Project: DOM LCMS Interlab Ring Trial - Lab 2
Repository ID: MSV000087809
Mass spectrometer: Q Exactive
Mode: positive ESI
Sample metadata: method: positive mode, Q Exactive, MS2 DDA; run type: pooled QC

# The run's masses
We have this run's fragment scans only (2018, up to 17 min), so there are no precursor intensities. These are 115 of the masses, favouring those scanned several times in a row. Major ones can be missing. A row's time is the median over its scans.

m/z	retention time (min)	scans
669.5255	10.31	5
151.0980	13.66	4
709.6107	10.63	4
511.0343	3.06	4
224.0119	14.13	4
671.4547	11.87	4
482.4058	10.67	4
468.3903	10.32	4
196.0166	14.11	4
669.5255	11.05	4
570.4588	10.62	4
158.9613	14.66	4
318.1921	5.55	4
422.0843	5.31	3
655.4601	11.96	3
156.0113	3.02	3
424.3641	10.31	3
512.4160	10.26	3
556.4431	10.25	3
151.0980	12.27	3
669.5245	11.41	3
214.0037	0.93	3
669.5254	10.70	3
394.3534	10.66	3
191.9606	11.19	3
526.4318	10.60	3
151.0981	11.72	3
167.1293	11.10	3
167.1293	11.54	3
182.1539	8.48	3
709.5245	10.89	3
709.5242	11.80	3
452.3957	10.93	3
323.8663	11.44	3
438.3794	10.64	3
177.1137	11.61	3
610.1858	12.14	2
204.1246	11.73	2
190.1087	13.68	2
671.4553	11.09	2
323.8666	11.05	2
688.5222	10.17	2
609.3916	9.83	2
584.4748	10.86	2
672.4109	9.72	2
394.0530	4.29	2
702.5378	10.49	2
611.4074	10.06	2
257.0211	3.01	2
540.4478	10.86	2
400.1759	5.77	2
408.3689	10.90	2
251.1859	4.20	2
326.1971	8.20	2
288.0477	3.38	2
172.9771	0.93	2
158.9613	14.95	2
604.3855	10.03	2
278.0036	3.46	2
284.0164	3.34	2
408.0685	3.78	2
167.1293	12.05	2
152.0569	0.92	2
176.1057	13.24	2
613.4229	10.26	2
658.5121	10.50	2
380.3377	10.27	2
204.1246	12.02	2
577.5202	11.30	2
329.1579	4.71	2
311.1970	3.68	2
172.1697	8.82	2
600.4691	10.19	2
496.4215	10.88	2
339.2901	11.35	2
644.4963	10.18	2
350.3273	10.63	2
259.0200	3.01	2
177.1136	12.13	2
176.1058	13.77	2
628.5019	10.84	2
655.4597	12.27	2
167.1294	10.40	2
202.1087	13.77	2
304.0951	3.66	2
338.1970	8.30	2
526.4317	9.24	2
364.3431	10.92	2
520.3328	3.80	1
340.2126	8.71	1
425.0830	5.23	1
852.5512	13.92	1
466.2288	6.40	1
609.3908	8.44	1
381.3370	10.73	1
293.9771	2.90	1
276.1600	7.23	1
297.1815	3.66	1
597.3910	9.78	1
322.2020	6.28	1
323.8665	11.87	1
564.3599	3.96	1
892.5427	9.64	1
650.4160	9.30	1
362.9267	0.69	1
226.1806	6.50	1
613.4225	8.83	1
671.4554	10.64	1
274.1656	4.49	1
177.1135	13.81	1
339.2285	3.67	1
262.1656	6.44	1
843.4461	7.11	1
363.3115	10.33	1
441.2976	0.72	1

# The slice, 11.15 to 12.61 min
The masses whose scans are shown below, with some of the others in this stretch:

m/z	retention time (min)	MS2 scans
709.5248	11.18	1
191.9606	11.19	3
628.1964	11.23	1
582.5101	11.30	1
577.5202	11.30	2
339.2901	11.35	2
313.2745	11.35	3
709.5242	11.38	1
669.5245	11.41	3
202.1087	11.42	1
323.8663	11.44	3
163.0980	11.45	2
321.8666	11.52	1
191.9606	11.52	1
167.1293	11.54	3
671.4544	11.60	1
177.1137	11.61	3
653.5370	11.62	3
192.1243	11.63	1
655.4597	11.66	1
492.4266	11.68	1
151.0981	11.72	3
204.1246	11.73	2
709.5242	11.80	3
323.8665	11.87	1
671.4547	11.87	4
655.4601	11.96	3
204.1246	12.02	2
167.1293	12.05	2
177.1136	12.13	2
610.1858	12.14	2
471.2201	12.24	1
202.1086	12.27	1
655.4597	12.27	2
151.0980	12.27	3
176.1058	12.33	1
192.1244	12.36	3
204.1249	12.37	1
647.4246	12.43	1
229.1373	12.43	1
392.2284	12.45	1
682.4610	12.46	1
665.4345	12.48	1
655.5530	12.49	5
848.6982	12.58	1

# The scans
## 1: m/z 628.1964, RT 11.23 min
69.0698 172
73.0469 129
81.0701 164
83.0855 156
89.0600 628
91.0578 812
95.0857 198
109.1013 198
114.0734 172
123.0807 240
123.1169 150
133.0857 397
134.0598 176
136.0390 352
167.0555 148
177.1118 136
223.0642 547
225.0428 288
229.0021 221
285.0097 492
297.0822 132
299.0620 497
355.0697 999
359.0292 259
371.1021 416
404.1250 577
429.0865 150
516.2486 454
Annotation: By mass alone: 123.1169 C9H15+, 123.0807 C8H11O+, 109.1013 C8H13+, 95.0857 C7H11+, 89.0600 C4H9O2+, 83.0855 C6H11+, 81.0701 C6H9+, 69.0698 C5H9+.

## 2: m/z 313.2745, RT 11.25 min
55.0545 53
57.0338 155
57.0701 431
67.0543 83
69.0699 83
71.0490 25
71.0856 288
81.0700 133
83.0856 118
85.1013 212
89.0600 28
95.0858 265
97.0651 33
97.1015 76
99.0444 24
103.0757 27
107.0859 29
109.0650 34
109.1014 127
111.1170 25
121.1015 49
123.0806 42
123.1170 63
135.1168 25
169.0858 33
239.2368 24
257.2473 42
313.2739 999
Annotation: The ion is C19H37O3+. Class: Glycerolipids.
Assigned peaks:
- 313.2739 = precursor
- 257.2473 = C16H33O2+ loss of C3H4O
- 239.2368 = C16H31O+ loss of C3H6O2
- 135.1168 = C10H15+
- 123.1170 = C9H15+ loss of C10H22O3
- 123.0806 = C8H11O+
- 121.1015 = C9H13+
- 111.1170 = C8H15+
- 109.1014 = C8H13+
- 109.0650 = C7H9O+
- 107.0859 = C8H11+
- 103.0757 = C5H11O2+
- 99.0444 = C5H7O2+
- 97.1015 = C7H13+
- 97.0651 = C6H9O+
- 95.0858 = C7H11+
- 85.1013 = C6H13+
- 83.0856 = C6H11+
- 81.0700 = C6H9+
- 71.0856 = C5H11+
- 71.0490 = C4H7O+
- 69.0699 = C5H9+
- 67.0543 = C5H7+
- 57.0701 = C4H9+
- 57.0338 = C3H5O+
- 55.0545 = C4H7+

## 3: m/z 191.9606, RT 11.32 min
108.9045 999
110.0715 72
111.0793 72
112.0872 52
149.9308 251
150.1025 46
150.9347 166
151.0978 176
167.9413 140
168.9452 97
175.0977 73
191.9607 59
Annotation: Not annotated.

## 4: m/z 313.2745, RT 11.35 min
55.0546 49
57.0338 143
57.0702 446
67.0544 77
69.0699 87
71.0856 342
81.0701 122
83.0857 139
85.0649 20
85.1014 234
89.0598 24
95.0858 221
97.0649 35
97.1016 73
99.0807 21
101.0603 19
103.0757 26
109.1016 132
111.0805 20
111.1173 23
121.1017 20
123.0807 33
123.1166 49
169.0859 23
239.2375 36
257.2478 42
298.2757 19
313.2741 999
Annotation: The ion is C19H37O3+. Class: Glycerolipids.
Assigned peaks:
- 313.2741 = precursor
- 257.2478 = C16H33O2+ loss of C3H4O
- 239.2375 = C16H31O+ loss of C3H6O2
- 123.1166 = C9H15+ loss of C10H22O3
- 123.0807 = C8H11O+
- 121.1017 = C9H13+
- 111.1173 = C8H15+
- 111.0805 = C7H11O+
- 109.1016 = C8H13+
- 103.0757 = C5H11O2+
- 101.0603 = C5H9O2+
- 99.0807 = C6H11O+
- 97.1016 = C7H13+
- 97.0649 = C6H9O+
- 95.0858 = C7H11+
- 85.1014 = C6H13+
- 85.0649 = C5H9O+
- 83.0857 = C6H11+
- 81.0701 = C6H9+
- 71.0856 = C5H11+
- 69.0699 = C5H9+
- 67.0544 = C5H7+
- 57.0702 = C4H9+
- 57.0338 = C3H5O+
- 55.0546 = C4H7+

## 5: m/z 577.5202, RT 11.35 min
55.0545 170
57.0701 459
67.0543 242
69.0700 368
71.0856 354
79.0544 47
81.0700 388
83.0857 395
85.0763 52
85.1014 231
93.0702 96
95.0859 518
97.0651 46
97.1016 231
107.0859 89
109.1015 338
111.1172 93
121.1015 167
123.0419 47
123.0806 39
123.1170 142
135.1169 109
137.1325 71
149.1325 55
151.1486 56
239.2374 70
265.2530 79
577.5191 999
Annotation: The ion is C37H69O4+. Class: Glycerolipids.
Assigned peaks:
- 577.5191 = precursor
- 265.2530 = C18H33O+
- 239.2374 = C16H31O+
- 151.1486 = C11H19+
- 149.1325 = C11H17+
- 137.1325 = C10H17+
- 135.1169 = C10H15+
- 123.1170 = C9H15+
- 123.0806 = C8H11O+
- 121.1015 = C9H13+
- 111.1172 = C8H15+
- 109.1015 = C8H13+
- 107.0859 = C8H11+
- 97.1016 = C7H13+
- 97.0651 = C6H9O+
- 95.0859 = C7H11+
- 93.0702 = C7H9+
- 85.1014 = C6H13+
- 83.0857 = C6H11+
- 81.0700 = C6H9+
- 79.0544 = C6H7+
- 71.0856 = C5H11+
- 69.0700 = C5H9+
- 67.0543 = C5H7+
- 57.0701 = C4H9+
- 55.0545 = C4H7+

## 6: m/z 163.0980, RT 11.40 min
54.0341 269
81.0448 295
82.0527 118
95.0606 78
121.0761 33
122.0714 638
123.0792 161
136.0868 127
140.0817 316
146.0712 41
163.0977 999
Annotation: The ion is C8H11N4+.
Assigned peaks:
- 163.0977 = precursor
- 146.0712 = C8H8N3+ loss of NH3
- 136.0868 = C7H10N3+ loss of HCN
- 123.0792 = C6H9N3+•
- 122.0714 = C6H8N3+ loss of C2H3N
- 121.0761 = C7H9N2+ loss of CH2N2
- 95.0606 = C5H7N2+ loss of C3H4N2
- 81.0448 = C4H5N2+ loss of C4H6N2
- 54.0341 = C3H4N+ loss of C5H7N3

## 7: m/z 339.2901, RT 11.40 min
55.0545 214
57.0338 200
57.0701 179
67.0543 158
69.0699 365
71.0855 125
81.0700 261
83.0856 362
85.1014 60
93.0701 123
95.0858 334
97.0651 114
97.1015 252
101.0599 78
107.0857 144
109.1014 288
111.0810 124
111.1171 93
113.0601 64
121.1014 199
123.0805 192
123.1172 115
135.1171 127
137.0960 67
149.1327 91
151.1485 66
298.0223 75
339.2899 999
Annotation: The ion is C21H39O3+. Class: Glycerolipids.
Assigned peaks:
- 339.2899 = precursor
- 151.1485 = C11H19+ loss of C10H20O3
- 149.1327 = C11H17+ loss of C10H22O3
- 137.0960 = C9H13O+
- 135.1171 = C10H15+
- 123.1172 = C9H15+
- 123.0805 = C8H11O+
- 121.1014 = C9H13+
- 113.0601 = C6H9O2+
- 111.1171 = C8H15+
- 111.0810 = C7H11O+
- 109.1014 = C8H13+
- 107.0857 = C8H11+
- 101.0599 = C5H9O2+
- 97.1015 = C7H13+
- 97.0651 = C6H9O+
- 95.0858 = C7H11+
- 93.0701 = C7H9+
- 85.1014 = C6H13+
- 83.0856 = C6H11+
- 81.0700 = C6H9+
- 71.0855 = C5H11+
- 69.0699 = C5H9+
- 67.0543 = C5H7+
- 57.0701 = C4H9+
- 57.0338 = C3H5O+
- 55.0545 = C4H7+

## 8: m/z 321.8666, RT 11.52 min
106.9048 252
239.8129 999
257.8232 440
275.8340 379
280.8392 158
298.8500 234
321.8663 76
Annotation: Reads as inorganic or metal-containing ion.

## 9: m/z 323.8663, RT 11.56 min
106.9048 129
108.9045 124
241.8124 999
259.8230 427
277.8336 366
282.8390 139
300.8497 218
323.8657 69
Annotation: Reads as inorganic or metal-containing ion.

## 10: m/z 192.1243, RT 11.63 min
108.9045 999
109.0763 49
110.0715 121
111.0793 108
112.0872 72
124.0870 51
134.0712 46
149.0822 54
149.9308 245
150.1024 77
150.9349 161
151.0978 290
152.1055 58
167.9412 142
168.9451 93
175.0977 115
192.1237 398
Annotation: C9H14N5+; most likely C9H13N5 as [M+H]+. No structure assigned. Much of the strong signal is not assigned to this ion.

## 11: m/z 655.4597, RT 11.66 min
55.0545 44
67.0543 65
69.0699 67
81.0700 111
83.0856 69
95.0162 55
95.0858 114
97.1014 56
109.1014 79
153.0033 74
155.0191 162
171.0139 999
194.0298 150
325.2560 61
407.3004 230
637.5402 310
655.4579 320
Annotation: By mass alone: 109.1014 C8H13+, 97.1014 C7H13+, 95.0858 C7H11+, 83.0856 C6H11+, 81.0700 C6H9+, 69.0699 C5H9+, 67.0543 C5H7+.

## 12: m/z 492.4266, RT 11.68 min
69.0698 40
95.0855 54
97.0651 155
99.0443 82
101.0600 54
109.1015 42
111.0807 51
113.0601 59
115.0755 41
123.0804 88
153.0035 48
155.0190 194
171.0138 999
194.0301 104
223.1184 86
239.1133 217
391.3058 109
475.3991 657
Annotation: Neutral losses: NH3 to 475.3991. By mass alone: 123.0804 C8H11O+, 113.0601 C6H9O2+, 111.0807 C7H11O+, 101.0600 C5H9O2+, 99.0443 C5H7O2+, 97.0651 C6H9O+, 95.0855 C7H11+.

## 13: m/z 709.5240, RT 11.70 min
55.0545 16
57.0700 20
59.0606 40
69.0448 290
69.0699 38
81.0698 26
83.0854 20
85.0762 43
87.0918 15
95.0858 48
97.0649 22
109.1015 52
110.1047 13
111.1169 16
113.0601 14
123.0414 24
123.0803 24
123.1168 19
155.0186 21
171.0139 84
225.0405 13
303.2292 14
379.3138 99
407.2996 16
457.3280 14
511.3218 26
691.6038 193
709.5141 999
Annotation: By mass alone: 123.1168 C9H15+, 123.0803 C8H11O+, 111.1169 C8H15+, 109.1015 C8H13+, 97.0649 C6H9O+, 95.0858 C7H11+, 87.0918 C4H11N2+, 85.0762 C4H9N2+, 83.0854 C6H11+, 81.0698 C6H9+, 69.0699 C5H9+, 69.0448 C3H5N2+, 59.0606 C2H7N2+, 57.0700 C4H9+, 55.0545 C4H7+.

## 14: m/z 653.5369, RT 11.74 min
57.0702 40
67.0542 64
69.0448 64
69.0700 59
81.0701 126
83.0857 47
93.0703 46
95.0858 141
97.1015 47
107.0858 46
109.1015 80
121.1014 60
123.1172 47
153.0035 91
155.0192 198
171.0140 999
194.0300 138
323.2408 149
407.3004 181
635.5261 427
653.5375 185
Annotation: Neutral losses: H2O to 635.5261. By mass alone: 121.1014 C9H13+, 109.1015 C8H13+, 95.0858 C7H11+, 81.0701 C6H9+, 69.0700 C5H9+, 69.0448 C3H5N2+, 67.0542 C5H7+.

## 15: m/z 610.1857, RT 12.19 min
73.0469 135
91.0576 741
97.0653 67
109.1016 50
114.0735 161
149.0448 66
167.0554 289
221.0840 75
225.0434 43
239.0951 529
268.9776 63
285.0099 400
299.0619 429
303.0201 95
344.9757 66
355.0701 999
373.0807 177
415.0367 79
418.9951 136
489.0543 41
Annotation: Reads as siloxane background ion.

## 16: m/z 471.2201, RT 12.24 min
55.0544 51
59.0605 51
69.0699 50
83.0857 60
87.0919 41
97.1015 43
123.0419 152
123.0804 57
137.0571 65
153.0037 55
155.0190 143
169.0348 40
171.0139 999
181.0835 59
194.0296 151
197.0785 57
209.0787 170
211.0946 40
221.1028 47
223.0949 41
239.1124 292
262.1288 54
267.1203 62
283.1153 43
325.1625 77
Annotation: Tentative composition C21H36NaO10+. This ion alone may not settle the call.
Assigned peaks:
- 325.1625 = C15H26NaO6+ loss of C6H10O4
- 283.1153 = C12H20NaO6+ loss of C9H16O4
- 267.1203 = C12H20NaO5+
- 239.1124 = C9H19O7+
- 223.0949 = C10H16NaO4+
- 221.1028 = C9H17O6+
- 211.0946 = C9H16NaO4+
- 209.0787 = C9H14NaO4+
- 197.0785 = C8H14NaO4+
- 181.0835 = C8H14NaO3+
- 169.0348 = C4H9O7+
- 137.0571 = C6H10NaO2+
- 123.0804 = C8H11O+
- 123.0419 = C5H8NaO2+
- 97.1015 = C7H13+
- 83.0857 = C6H11+
- 69.0699 = C5H9+
- 55.0544 = C4H7+

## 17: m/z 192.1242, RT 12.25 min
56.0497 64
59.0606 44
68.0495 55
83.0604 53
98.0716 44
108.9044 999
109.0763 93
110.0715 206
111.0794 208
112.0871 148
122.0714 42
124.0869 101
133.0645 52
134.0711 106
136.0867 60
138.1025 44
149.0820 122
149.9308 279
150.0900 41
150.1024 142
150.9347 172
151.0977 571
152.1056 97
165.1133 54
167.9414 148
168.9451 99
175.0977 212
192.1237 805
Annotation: The ion is C9H14N5+.
Assigned peaks:
- 192.1237 = precursor
- 175.0977 = C9H11N4+ loss of NH3
- 165.1133 = C8H13N4+ loss of HCN
- 151.0977 = C7H11N4+ loss of C2H3N
- 150.1024 = C8H12N3+ loss of CH2N2
- 149.0820 = C7H9N4+ loss of C2H5N
- 138.1025 = C7H12N3+ loss of C2H2N2
- 136.0867 = C7H10N3+ loss of C2H4N2
- 134.0711 = C7H8N3+ loss of C2H6N2
- 124.0869 = C6H10N3+ loss of C3H4N2
- 122.0714 = C6H8N3+ loss of C3H6N2
- 112.0871 = C5H10N3+ loss of C4H4N2
- 110.0715 = C5H8N3+ loss of C4H6N2
- 109.0763 = C6H9N2+ loss of C3H5N3
- 98.0716 = C4H8N3+ loss of C5H6N2
- 83.0604 = C4H7N2+ loss of C5H7N3
- 68.0495 = C4H6N+ loss of C5H8N4
- 59.0606 = C2H7N2+ loss of C7H7N3
- 56.0497 = C3H6N+ loss of C6H8N4

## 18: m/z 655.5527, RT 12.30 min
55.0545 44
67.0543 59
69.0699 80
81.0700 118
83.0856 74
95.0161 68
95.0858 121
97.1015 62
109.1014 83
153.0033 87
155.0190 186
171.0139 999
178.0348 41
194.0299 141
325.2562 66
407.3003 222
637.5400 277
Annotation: By mass alone: 109.1014 C8H13+, 97.1015 C7H13+, 95.0858 C7H11+, 83.0856 C6H11+, 81.0700 C6H9+, 69.0699 C5H9+, 67.0543 C5H7+.

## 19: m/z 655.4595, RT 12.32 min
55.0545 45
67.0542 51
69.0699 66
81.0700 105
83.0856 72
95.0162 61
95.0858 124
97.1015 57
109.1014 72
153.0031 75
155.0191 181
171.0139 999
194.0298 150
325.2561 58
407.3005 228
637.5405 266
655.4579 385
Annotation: By mass alone: 109.1014 C8H13+, 97.1015 C7H13+, 95.0858 C7H11+, 83.0856 C6H11+, 81.0700 C6H9+, 69.0699 C5H9+, 67.0542 C5H7+.

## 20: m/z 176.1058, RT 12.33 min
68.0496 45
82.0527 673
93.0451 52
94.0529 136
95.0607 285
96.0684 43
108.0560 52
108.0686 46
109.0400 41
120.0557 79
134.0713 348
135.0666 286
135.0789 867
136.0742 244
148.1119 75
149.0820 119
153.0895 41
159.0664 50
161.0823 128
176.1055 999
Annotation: By mass alone: 161.0823 C8H9N4+, 149.0820 C7H9N4+, 148.1119 C10H14N+, 135.0666 C6H7N4+, 134.0713 C7H8N3+, 120.0557 C6H6N3+, 108.0560 C5H6N3+, 68.0496 C4H6N+.

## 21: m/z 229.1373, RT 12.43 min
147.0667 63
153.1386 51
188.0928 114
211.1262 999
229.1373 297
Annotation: Tentative composition C11H21N2OS+.
Assigned peaks:
- 229.1373 = precursor
- 211.1262 = C11H19N2S+ loss of H2O
- 153.1386 = C9H17N2+ loss of C2H4OS

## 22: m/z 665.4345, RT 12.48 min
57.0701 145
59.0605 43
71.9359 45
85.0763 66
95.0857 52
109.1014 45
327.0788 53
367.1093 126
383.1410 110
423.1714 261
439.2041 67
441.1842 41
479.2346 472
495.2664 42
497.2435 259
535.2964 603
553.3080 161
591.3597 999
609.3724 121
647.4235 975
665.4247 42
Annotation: Neutral losses: H2O to 647.4235, C4H8 to 609.3724. By mass alone: 95.0857 C7H11+, 85.0763 C4H9N2+, 57.0701 C4H9+. Formula candidates: C31H61N4O11+, score 0.22.

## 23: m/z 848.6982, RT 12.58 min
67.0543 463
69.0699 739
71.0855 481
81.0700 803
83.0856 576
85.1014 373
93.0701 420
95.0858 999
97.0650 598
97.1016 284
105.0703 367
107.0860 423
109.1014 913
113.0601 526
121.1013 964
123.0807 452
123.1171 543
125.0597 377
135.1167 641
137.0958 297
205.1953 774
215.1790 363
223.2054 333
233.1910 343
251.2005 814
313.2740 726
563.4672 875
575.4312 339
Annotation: By mass alone: 135.1167 C10H15+, 125.0597 C7H9O2+, 123.1171 C9H15+, 123.0807 C8H11O+, 121.1013 C9H13+, 113.0601 C6H9O2+, 109.1014 C8H13+, 107.0860 C8H11+, 105.0703 C8H9+, 97.1016 C7H13+, 97.0650 C6H9O+, 95.0858 C7H11+, 93.0701 C7H9+, 85.1014 C6H13+, 83.0856 C6H11+, 81.0700 C6H9+, 71.0855 C5H11+, 69.0699 C5H9+, 67.0543 C5H7+.

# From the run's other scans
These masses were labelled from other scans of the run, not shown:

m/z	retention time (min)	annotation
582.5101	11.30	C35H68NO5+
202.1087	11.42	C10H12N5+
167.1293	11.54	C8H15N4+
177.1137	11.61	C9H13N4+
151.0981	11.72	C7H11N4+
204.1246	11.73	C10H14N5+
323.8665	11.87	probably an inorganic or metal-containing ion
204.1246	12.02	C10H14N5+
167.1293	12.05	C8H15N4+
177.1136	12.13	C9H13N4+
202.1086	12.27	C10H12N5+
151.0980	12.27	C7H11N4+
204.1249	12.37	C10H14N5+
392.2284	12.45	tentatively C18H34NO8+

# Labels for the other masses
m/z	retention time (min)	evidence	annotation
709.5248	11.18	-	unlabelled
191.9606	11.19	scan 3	unlabelled
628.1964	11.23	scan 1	unlabelled
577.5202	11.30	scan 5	C37H69O4+
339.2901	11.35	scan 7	C21H39O3+
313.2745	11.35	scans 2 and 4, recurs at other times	C19H37O3+ (perhaps background, or a peak's tail)
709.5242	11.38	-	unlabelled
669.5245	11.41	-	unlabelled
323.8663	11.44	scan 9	probably an inorganic or metal-containing ion
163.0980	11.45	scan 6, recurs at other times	C8H11N4+ (perhaps background, or a peak's tail)
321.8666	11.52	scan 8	probably an inorganic or metal-containing ion
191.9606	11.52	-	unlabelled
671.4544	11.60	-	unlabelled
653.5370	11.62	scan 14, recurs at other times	unlabelled (perhaps background, or a peak's tail)
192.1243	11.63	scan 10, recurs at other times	probably C9H13N5 [M+H]+ (the spectrum may be mixed) (perhaps background, or a peak's tail)
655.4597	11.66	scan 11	unlabelled
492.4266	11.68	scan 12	unlabelled
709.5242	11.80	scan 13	unlabelled
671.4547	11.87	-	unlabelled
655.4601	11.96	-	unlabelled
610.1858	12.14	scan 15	probably a siloxane background ion
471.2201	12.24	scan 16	tentatively C21H36NaO10+
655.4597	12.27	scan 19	unlabelled
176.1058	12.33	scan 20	unlabelled
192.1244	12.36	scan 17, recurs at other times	C9H14N5+ (perhaps background, or a peak's tail)
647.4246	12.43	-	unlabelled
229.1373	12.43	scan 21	tentatively C11H21N2OS+
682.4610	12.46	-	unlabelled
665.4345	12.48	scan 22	unlabelled
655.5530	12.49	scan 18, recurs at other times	unlabelled (perhaps background, or a peak's tail)
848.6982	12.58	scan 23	unlabelled